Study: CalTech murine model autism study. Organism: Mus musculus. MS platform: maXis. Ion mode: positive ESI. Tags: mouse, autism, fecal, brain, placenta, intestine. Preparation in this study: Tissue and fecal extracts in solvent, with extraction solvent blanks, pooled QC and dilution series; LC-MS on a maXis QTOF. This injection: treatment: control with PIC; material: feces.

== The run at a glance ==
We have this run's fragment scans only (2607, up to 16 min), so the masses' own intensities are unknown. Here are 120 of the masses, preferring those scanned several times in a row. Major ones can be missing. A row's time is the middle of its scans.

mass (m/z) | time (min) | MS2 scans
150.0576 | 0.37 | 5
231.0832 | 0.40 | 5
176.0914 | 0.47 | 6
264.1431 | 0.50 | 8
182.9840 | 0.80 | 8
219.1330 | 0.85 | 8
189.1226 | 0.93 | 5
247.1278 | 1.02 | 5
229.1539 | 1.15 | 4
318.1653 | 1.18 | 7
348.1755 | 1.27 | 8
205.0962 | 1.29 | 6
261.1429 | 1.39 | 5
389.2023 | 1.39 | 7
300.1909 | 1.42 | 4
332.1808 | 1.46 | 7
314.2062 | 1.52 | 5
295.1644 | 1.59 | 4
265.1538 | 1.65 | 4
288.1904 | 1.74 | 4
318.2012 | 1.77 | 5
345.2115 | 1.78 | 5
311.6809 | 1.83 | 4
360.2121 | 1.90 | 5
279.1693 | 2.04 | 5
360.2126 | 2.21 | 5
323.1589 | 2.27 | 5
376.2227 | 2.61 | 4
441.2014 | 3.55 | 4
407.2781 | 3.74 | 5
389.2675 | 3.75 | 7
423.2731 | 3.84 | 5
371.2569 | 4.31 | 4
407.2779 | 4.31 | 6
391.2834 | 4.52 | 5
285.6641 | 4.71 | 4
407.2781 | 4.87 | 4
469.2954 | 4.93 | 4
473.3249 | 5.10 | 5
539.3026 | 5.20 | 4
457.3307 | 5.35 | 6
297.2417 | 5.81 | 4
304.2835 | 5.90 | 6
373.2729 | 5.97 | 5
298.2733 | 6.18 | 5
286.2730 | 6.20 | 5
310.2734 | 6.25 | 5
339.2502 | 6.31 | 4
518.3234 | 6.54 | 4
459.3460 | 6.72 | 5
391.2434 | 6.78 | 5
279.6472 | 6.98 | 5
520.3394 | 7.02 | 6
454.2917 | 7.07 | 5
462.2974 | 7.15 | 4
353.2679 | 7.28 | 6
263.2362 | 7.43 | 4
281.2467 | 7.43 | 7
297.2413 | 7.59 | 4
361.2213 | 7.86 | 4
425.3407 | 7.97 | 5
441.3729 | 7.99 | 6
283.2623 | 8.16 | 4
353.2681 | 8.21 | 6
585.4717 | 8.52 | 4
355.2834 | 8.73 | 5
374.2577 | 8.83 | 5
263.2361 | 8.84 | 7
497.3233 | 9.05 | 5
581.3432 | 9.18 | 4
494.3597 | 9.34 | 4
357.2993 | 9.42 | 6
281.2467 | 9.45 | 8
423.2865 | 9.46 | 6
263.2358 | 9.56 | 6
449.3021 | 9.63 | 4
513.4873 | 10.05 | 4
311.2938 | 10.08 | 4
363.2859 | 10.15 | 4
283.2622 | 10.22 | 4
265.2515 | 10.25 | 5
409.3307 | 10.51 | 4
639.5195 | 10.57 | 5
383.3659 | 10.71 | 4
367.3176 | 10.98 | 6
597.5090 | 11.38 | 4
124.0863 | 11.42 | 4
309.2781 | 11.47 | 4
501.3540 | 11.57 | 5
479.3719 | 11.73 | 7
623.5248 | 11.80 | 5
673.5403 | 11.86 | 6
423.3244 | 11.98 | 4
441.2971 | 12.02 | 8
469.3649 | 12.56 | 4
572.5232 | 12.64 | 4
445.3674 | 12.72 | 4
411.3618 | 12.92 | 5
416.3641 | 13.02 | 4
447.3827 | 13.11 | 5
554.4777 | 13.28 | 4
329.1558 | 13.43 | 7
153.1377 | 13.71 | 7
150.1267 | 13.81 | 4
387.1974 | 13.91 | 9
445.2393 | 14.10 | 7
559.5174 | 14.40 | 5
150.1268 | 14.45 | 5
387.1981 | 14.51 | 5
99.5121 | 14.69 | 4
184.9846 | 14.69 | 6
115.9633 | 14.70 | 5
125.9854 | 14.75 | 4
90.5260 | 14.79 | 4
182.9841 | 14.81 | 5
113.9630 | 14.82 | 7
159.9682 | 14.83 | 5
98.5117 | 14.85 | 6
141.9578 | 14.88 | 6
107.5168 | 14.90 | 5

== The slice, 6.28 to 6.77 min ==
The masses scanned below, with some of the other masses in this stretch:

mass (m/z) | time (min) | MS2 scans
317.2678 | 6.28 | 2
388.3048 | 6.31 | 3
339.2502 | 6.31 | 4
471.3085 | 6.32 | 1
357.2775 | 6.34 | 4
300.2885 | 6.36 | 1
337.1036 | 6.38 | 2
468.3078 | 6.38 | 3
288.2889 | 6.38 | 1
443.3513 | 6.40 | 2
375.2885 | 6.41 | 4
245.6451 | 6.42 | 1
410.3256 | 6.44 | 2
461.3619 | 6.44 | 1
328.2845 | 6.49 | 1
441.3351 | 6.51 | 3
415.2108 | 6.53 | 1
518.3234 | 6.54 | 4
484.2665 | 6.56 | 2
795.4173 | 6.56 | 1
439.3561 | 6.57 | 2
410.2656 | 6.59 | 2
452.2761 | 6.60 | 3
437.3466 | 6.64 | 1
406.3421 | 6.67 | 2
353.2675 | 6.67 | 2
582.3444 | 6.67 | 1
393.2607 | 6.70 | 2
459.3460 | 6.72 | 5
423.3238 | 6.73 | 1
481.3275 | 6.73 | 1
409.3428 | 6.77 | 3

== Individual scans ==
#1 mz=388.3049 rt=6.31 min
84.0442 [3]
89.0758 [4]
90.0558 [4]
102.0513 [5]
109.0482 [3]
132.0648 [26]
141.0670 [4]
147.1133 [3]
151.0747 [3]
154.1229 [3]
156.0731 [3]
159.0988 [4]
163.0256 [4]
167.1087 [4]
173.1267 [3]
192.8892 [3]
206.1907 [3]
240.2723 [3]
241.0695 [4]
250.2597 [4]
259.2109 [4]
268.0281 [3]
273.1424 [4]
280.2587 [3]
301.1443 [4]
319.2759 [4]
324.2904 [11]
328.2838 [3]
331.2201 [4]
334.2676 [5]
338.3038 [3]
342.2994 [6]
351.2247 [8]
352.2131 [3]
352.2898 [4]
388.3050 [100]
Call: Best ion formula, uncertain: C21H42NO5+.

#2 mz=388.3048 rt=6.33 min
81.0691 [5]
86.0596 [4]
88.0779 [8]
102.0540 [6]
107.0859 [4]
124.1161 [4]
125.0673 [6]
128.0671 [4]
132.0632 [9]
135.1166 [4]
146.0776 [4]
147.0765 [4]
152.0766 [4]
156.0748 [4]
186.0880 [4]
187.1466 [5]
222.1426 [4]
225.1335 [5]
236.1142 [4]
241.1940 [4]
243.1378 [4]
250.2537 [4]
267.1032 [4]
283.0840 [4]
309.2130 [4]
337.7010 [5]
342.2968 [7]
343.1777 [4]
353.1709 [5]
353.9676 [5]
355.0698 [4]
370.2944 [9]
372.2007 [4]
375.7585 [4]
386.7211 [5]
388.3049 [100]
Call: Best ion formula, uncertain: C21H42NO5+. This scan alone may not settle the call.

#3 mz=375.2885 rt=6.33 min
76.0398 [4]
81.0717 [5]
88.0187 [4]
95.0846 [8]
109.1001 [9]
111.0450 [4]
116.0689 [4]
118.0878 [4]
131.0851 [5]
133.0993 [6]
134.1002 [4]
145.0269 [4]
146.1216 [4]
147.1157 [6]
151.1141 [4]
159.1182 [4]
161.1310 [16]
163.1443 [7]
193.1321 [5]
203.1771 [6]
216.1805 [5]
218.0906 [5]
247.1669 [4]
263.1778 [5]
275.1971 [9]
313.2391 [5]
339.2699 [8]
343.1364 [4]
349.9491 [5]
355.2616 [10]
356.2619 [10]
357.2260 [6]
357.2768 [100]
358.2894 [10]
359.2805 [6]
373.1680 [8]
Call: Composition C24H39O3+; not identified further. (p = 1.00).
Annotated peaks: m/z 95.0846 C7H11+; m/z 109.1001 C8H13+; m/z 131.0851 C10H11+; m/z 147.1157 C11H15+; m/z 161.1310 C12H17+; m/z 357.2768 C24H37O2+ (H2O lost)

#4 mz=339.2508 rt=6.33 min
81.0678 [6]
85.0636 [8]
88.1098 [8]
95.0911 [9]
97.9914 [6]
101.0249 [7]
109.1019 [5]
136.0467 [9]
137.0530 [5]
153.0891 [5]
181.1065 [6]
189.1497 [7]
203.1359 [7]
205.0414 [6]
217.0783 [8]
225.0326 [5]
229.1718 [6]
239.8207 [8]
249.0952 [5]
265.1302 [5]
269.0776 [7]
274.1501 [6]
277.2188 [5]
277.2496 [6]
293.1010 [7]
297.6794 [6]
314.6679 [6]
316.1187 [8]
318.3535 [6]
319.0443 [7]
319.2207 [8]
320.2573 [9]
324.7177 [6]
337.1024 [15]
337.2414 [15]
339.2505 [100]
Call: Best ion formula, uncertain: C18H36NaO4+. Another ion of the same compound would help confirm this.

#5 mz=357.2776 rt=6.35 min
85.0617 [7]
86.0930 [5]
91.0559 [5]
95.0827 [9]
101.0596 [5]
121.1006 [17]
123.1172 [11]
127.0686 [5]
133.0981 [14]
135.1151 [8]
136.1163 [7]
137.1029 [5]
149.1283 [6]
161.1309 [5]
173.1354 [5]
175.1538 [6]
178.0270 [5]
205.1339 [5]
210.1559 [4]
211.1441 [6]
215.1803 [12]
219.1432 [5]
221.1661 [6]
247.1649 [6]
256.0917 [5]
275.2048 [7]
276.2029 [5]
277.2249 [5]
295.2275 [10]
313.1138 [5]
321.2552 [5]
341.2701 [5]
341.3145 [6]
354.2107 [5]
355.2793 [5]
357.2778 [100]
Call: Best ion formula, uncertain: C24H37O2+.

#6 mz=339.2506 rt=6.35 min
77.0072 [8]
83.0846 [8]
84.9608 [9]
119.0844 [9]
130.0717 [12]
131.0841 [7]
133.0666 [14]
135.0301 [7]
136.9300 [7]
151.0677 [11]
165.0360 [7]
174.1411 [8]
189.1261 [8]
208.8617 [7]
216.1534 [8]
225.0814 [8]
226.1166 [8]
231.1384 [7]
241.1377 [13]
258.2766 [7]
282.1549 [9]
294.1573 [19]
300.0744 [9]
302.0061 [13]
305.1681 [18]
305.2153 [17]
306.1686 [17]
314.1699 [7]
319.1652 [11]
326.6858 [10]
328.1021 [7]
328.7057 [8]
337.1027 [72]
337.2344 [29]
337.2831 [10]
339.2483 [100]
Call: Best ion formula, uncertain: C18H36NaO4+. Another ion of the same compound would help confirm this. Some main peaks are unassigned, so the spectrum may be mixed.

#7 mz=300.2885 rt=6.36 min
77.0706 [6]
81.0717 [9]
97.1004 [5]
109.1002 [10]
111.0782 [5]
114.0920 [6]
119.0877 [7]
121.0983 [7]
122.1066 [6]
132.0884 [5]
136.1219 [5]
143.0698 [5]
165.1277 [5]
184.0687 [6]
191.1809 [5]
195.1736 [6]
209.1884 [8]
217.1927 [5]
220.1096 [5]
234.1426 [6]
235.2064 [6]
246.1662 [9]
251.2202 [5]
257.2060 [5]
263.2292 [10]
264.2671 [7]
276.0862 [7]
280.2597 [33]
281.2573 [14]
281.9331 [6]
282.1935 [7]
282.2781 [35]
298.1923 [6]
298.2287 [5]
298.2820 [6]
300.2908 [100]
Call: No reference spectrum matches. No formula scored well. Losses from the precursor: H2O to 282.2781, 2 H2O to 264.2671. Fragments with one fitting formula: 97.1004 C7H13+, 77.0706 C2H9N2O+.

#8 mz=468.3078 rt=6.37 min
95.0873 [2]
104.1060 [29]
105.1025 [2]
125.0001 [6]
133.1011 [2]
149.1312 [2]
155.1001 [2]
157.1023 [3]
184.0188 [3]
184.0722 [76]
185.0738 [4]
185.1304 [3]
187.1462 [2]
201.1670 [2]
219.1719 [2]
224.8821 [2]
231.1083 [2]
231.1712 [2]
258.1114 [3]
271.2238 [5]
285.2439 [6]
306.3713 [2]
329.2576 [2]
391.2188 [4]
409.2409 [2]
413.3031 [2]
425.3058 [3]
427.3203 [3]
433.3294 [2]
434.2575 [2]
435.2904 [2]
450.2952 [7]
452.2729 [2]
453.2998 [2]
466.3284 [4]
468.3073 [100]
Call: lysophosphatidylcholine; LPC 14:0; C22H46NO7P; [M+H]+.
Annotated peaks: m/z 104.1060 C5H14NO+; m/z 125.0001 C2H6O4P+; m/z 184.0722 C5H15NO4P+; m/z 450.2952 C22H45NO6P+ (H2O lost); m/z 468.3073 precursor

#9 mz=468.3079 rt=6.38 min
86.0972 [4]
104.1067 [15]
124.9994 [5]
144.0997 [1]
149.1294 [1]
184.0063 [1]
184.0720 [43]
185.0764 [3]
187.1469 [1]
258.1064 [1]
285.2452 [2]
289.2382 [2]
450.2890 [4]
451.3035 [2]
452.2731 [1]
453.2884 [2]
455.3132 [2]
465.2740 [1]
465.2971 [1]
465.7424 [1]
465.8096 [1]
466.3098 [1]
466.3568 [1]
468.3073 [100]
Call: Level 3: LPC 14:0 | C22H46NO7P | [M+H]+. The spectrum gives chain length, not branching or attachment site.
Annotated peaks: m/z 104.1067 C5H14NO+; m/z 124.9994 C2H6O4P+; m/z 184.0720 C5H15NO4P+; m/z 468.3073 precursor

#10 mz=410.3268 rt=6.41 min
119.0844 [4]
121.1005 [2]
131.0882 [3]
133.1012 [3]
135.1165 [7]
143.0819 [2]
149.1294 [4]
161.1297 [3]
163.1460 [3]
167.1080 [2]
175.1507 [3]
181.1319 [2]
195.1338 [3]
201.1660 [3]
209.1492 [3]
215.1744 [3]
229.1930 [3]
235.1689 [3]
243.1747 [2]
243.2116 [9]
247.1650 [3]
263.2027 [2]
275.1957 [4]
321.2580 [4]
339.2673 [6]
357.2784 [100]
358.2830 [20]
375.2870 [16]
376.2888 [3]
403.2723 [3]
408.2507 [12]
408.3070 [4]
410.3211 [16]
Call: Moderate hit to ChenoDeoxyCholic acid, CC(CCC(=O)O)C1CCC2C3C(O)CC4CC(O)CCC4(C)C3CCC12C; C24H40O4 as [M+NH4]+. The formula is firmer than the structure. The spectrum does not separate it from Deoxycholic acid (CC(CCC(=O)O)C1CCC2C3CCC4CC(O)CCC4(C)C3CC(O)C12C).
Annotated peaks: m/z 119.0844 C9H11+; m/z 121.1005 C9H13+; m/z 133.1012 C10H13+; m/z 135.1165 C10H15+; m/z 339.2673 C24H35O+; m/z 357.2784 C24H37O2+ (2 H2O + NH3 lost); m/z 375.2870 C24H39O3+ (H2O + NH3 lost); m/z 410.3211 precursor

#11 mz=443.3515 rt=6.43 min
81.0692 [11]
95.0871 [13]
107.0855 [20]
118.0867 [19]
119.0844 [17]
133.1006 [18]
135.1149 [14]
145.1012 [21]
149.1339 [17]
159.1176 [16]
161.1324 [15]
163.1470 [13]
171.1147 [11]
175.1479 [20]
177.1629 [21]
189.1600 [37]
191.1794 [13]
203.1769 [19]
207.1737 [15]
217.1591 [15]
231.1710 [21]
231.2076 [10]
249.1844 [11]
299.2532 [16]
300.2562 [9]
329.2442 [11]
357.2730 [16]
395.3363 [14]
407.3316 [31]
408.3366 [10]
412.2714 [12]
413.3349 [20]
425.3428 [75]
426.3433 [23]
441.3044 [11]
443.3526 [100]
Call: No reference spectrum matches. No formula scored well. Fragments with one fitting formula: 163.1470 C12H19+, 161.1324 C12H17+, 145.1012 C11H13+, 133.1006 C10H13+, 119.0844 C9H11+, 107.0855 C8H11+, 81.0692 C6H9+.

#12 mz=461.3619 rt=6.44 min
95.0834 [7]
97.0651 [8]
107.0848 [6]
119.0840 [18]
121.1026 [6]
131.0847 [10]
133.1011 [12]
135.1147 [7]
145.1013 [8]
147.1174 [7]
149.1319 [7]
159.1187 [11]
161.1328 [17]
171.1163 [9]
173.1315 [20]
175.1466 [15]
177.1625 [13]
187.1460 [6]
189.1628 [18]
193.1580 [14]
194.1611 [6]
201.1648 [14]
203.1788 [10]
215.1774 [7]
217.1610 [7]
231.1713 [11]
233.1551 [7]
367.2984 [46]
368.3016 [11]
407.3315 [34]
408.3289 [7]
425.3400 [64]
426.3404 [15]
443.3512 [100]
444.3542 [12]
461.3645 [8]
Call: Composition C29H49O4+; not identified further. (p = 1.00).
Annotated peaks: m/z 97.0651 C6H9O+; m/z 107.0848 C8H11+; m/z 119.0840 C9H11+; m/z 131.0847 C10H11+; m/z 133.1011 C10H13+; m/z 145.1013 C11H13+; m/z 149.1319 C11H17+; m/z 171.1163 C13H15+; m/z 173.1315 C13H17+; m/z 175.1466 C13H19+; m/z 177.1625 C13H21+; m/z 189.1628 C14H21+; m/z 193.1580 C13H21O+; m/z 203.1788 C15H23+; m/z 215.1774 C16H23+; m/z 367.2984 C26H39O+; m/z 425.3400 C29H45O2+ (2 H2O lost); m/z 443.3512 C29H47O3+ (H2O lost); m/z 461.3645 precursor

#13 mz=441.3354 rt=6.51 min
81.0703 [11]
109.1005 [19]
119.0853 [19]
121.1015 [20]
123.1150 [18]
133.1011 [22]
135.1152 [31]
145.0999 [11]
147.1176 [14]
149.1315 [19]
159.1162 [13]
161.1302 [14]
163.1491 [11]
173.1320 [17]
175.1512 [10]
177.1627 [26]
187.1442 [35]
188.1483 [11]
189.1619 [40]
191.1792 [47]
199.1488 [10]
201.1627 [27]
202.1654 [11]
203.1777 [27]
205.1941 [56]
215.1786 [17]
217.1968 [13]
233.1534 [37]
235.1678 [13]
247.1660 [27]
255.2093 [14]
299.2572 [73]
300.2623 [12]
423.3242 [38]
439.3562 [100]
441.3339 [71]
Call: Composition C29H45O3+; not identified further. (p = 0.99).
Annotated peaks: m/z 81.0703 C6H9+; m/z 109.1005 C8H13+; m/z 119.0853 C9H11+; m/z 121.1015 C9H13+; m/z 133.1011 C10H13+; m/z 135.1152 C10H15+; m/z 145.0999 C11H13+; m/z 149.1315 C11H17+; m/z 159.1162 C12H15+; m/z 173.1320 C13H17+; m/z 177.1627 C13H21+; m/z 189.1619 C14H21+; m/z 191.1792 C14H23+; m/z 201.1627 C15H21+; m/z 203.1777 C15H23+; m/z 205.1941 C15H25+; m/z 215.1786 C16H23+; m/z 233.1534 C15H21O2+; m/z 235.1678 C15H23O2+; m/z 255.2093 C19H27+ (C10H18O3 lost); m/z 299.2572 C18H35O3+ (C11H10 lost); m/z 423.3242 C29H43O2+ (H2O lost); m/z 441.3339 precursor

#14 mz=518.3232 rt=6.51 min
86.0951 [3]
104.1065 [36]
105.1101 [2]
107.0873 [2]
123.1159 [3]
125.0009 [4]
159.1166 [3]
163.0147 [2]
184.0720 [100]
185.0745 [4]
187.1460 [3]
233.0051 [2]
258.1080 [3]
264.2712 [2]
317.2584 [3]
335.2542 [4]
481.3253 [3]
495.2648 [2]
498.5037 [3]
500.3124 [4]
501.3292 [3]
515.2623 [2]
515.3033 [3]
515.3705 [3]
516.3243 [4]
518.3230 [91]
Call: Fragments are those of a lysophosphatidylcholine. Mass fits LPC 18:3, C26H48NO7P, as [M+H]+. The chain is known only by its carbons and double bonds.
Annotated peaks: m/z 104.1065 C5H14NO+; m/z 184.0720 C5H15NO4P+; m/z 518.3230 precursor

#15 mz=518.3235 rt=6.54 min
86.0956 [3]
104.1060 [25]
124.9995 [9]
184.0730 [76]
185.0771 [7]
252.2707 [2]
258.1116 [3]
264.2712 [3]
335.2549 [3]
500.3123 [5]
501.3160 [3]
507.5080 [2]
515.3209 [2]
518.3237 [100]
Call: LPC 18:3, C26H48NO7P, [M+H]+; lysophosphatidylcholine by its class-specific fragments. The chain is known only by its carbons and double bonds.
Annotated peaks: m/z 86.0956 C5H12N+; m/z 104.1060 C5H14NO+; m/z 124.9995 C2H6O4P+; m/z 184.0730 C5H15NO4P+; m/z 500.3123 C26H47NO6P+ (H2O lost); m/z 518.3237 precursor

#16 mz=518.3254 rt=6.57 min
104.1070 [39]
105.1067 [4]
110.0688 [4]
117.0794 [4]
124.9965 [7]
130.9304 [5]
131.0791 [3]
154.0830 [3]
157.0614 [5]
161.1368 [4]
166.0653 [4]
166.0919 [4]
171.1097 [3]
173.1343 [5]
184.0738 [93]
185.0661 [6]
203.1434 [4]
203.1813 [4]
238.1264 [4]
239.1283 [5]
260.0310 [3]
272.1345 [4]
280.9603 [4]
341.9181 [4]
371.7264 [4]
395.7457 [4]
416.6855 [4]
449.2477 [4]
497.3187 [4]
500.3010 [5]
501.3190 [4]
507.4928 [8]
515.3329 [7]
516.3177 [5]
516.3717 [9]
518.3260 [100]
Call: [M+H]+ of LPC 18:3, C26H48NO7P (rule-based lipid annotation). Double-bond position and branching are not determined.
Annotated peaks: m/z 104.1070 C5H14NO+; m/z 157.0614 C4H14O4P+; m/z 518.3260 precursor

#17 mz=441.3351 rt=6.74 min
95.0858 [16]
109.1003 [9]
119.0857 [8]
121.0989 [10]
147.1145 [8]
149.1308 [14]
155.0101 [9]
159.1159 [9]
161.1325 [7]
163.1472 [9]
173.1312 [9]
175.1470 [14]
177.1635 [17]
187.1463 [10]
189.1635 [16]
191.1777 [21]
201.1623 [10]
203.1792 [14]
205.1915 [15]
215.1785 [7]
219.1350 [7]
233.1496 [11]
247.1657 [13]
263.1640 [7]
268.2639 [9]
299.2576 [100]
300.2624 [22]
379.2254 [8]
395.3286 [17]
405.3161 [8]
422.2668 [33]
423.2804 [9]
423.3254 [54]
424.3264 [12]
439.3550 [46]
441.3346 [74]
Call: Composition C29H45O3+; not identified further. (p = 0.99).
Annotated peaks: m/z 95.0858 C7H11+; m/z 109.1003 C8H13+; m/z 119.0857 C9H11+; m/z 149.1308 C11H17+; m/z 159.1159 C12H15+; m/z 161.1325 C12H17+; m/z 163.1472 C12H19+; m/z 173.1312 C13H17+; m/z 175.1470 C13H19+; m/z 177.1635 C13H21+; m/z 187.1463 C14H19+; m/z 189.1635 C14H21+; m/z 191.1777 C14H23+; m/z 201.1623 C15H21+; m/z 203.1792 C15H23+; m/z 215.1785 C16H23+; m/z 263.1640 C16H23O3+ (C13H22 lost); m/z 299.2576 C18H35O3+ (C11H10 lost); m/z 395.3286 C28H43O+ (CH2O2 lost); m/z 423.3254 C29H43O2+ (H2O lost); m/z 441.3346 precursor

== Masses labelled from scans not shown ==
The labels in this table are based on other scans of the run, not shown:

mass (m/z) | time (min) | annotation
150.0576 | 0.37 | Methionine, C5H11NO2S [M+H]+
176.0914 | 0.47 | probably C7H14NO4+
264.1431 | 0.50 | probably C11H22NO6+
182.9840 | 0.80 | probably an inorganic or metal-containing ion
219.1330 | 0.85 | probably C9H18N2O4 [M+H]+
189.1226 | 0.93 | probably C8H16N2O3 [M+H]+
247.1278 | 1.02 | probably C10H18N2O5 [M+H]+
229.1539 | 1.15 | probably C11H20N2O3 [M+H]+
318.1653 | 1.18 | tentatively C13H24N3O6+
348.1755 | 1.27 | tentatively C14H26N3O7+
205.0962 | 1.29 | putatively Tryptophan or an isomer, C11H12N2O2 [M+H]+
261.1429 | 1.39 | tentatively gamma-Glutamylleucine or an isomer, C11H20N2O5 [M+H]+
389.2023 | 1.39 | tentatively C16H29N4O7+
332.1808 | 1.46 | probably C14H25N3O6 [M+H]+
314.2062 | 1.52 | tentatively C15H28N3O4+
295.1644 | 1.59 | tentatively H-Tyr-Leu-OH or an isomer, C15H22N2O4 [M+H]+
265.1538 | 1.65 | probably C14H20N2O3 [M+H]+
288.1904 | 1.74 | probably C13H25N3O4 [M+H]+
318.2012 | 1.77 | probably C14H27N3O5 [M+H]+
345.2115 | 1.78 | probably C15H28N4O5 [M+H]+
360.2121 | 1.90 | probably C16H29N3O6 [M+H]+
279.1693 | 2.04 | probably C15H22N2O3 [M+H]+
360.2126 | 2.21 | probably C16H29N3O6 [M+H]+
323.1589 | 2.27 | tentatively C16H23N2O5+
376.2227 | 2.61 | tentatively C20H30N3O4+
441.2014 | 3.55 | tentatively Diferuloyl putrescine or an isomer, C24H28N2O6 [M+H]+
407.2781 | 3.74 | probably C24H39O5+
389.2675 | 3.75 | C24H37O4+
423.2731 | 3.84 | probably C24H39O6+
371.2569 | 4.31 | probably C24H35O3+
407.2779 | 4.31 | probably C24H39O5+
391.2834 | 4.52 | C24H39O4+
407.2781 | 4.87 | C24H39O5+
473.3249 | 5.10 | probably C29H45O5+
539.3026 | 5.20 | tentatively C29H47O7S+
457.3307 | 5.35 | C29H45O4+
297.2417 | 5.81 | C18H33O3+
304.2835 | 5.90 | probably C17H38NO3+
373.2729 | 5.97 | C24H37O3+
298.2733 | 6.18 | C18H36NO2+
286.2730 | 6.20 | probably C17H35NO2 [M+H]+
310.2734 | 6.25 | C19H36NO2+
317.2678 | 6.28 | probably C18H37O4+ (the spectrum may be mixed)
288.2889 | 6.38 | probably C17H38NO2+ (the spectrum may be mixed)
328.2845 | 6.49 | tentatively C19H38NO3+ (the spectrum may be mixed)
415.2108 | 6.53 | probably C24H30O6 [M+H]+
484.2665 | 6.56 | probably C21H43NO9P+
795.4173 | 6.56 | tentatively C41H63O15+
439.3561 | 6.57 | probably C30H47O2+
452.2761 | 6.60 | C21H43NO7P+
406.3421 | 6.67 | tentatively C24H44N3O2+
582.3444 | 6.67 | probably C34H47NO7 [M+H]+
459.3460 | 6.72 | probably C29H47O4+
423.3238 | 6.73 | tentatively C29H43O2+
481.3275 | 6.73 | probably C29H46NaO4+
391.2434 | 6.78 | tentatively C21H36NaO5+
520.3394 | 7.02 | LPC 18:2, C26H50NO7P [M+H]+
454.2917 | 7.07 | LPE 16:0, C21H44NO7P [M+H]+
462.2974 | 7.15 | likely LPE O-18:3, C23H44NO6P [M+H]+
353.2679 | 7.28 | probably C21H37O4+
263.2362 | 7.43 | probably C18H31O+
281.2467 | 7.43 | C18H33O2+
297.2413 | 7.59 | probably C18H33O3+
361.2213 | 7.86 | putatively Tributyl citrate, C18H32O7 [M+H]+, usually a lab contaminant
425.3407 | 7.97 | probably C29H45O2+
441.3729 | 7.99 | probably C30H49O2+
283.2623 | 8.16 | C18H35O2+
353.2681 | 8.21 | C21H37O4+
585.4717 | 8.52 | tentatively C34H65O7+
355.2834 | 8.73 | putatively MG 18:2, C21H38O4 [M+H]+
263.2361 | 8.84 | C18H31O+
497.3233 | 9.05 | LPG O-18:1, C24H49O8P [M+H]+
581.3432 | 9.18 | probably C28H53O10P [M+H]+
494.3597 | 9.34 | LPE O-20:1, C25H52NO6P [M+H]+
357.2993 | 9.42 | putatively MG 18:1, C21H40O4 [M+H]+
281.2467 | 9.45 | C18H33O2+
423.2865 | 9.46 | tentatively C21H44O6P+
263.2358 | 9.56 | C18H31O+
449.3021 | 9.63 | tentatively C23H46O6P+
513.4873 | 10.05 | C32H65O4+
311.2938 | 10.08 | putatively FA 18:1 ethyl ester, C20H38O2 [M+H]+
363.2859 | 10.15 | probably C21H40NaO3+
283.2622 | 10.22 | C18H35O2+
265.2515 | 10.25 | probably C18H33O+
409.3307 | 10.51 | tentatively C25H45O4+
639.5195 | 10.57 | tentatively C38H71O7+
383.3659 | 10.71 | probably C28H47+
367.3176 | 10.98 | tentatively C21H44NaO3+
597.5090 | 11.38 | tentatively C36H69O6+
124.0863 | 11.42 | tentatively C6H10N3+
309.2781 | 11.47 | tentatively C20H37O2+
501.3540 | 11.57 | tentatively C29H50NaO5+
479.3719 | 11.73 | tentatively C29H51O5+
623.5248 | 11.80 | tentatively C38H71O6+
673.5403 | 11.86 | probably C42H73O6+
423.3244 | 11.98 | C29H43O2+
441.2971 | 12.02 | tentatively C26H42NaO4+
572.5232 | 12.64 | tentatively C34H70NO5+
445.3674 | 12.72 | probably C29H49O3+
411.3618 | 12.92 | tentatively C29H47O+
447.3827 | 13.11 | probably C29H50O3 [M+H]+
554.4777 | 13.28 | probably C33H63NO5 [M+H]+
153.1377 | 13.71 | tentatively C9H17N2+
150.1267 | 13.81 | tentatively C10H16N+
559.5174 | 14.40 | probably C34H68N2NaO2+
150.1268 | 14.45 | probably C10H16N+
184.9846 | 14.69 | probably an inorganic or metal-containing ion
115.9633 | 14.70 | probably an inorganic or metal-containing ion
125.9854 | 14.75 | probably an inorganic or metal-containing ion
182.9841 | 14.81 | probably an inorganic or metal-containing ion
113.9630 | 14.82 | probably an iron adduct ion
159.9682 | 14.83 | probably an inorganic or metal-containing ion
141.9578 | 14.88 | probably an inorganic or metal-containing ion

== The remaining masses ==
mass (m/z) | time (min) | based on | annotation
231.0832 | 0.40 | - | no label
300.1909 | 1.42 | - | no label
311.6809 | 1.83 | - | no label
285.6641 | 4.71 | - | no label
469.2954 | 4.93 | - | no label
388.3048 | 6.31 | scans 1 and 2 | tentatively C21H42NO5+
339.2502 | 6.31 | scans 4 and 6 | tentatively C18H36NaO4+
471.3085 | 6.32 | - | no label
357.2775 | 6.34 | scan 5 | tentatively C24H37O2+
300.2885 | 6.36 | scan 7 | no label
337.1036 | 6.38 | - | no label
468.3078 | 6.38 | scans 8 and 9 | LPC 14:0, C22H46NO7P [M+H]+
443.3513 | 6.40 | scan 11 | no label
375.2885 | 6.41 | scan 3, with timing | probably [M+H-H2O]+ of the molecule that gives 410.3256 (tentatively ChenoDeoxyCholic acid or an isomer)
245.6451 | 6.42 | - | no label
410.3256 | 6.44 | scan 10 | tentatively ChenoDeoxyCholic acid or an isomer, C24H40O4 [M+NH4]+
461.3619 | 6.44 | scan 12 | C29H49O4+
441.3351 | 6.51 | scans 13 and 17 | C29H45O3+
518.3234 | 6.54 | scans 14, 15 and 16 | LPC 18:3, C26H48NO7P [M+H]+
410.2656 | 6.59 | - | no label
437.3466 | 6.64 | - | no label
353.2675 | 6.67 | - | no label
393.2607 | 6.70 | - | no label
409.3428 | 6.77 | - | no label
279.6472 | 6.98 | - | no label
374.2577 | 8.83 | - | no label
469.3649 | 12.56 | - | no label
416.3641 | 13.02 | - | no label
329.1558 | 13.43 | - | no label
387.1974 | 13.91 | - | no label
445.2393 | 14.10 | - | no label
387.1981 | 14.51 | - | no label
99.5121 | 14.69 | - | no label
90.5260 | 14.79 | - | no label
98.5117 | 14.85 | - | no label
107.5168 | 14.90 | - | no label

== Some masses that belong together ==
- At 6.44 min, 2 masses probably come from one molecule, tentatively ChenoDeoxyCholic acid or an isomer (C24H40O4): 410.3256 [M+NH4]+ and 375.2885 [M+H-H2O]+.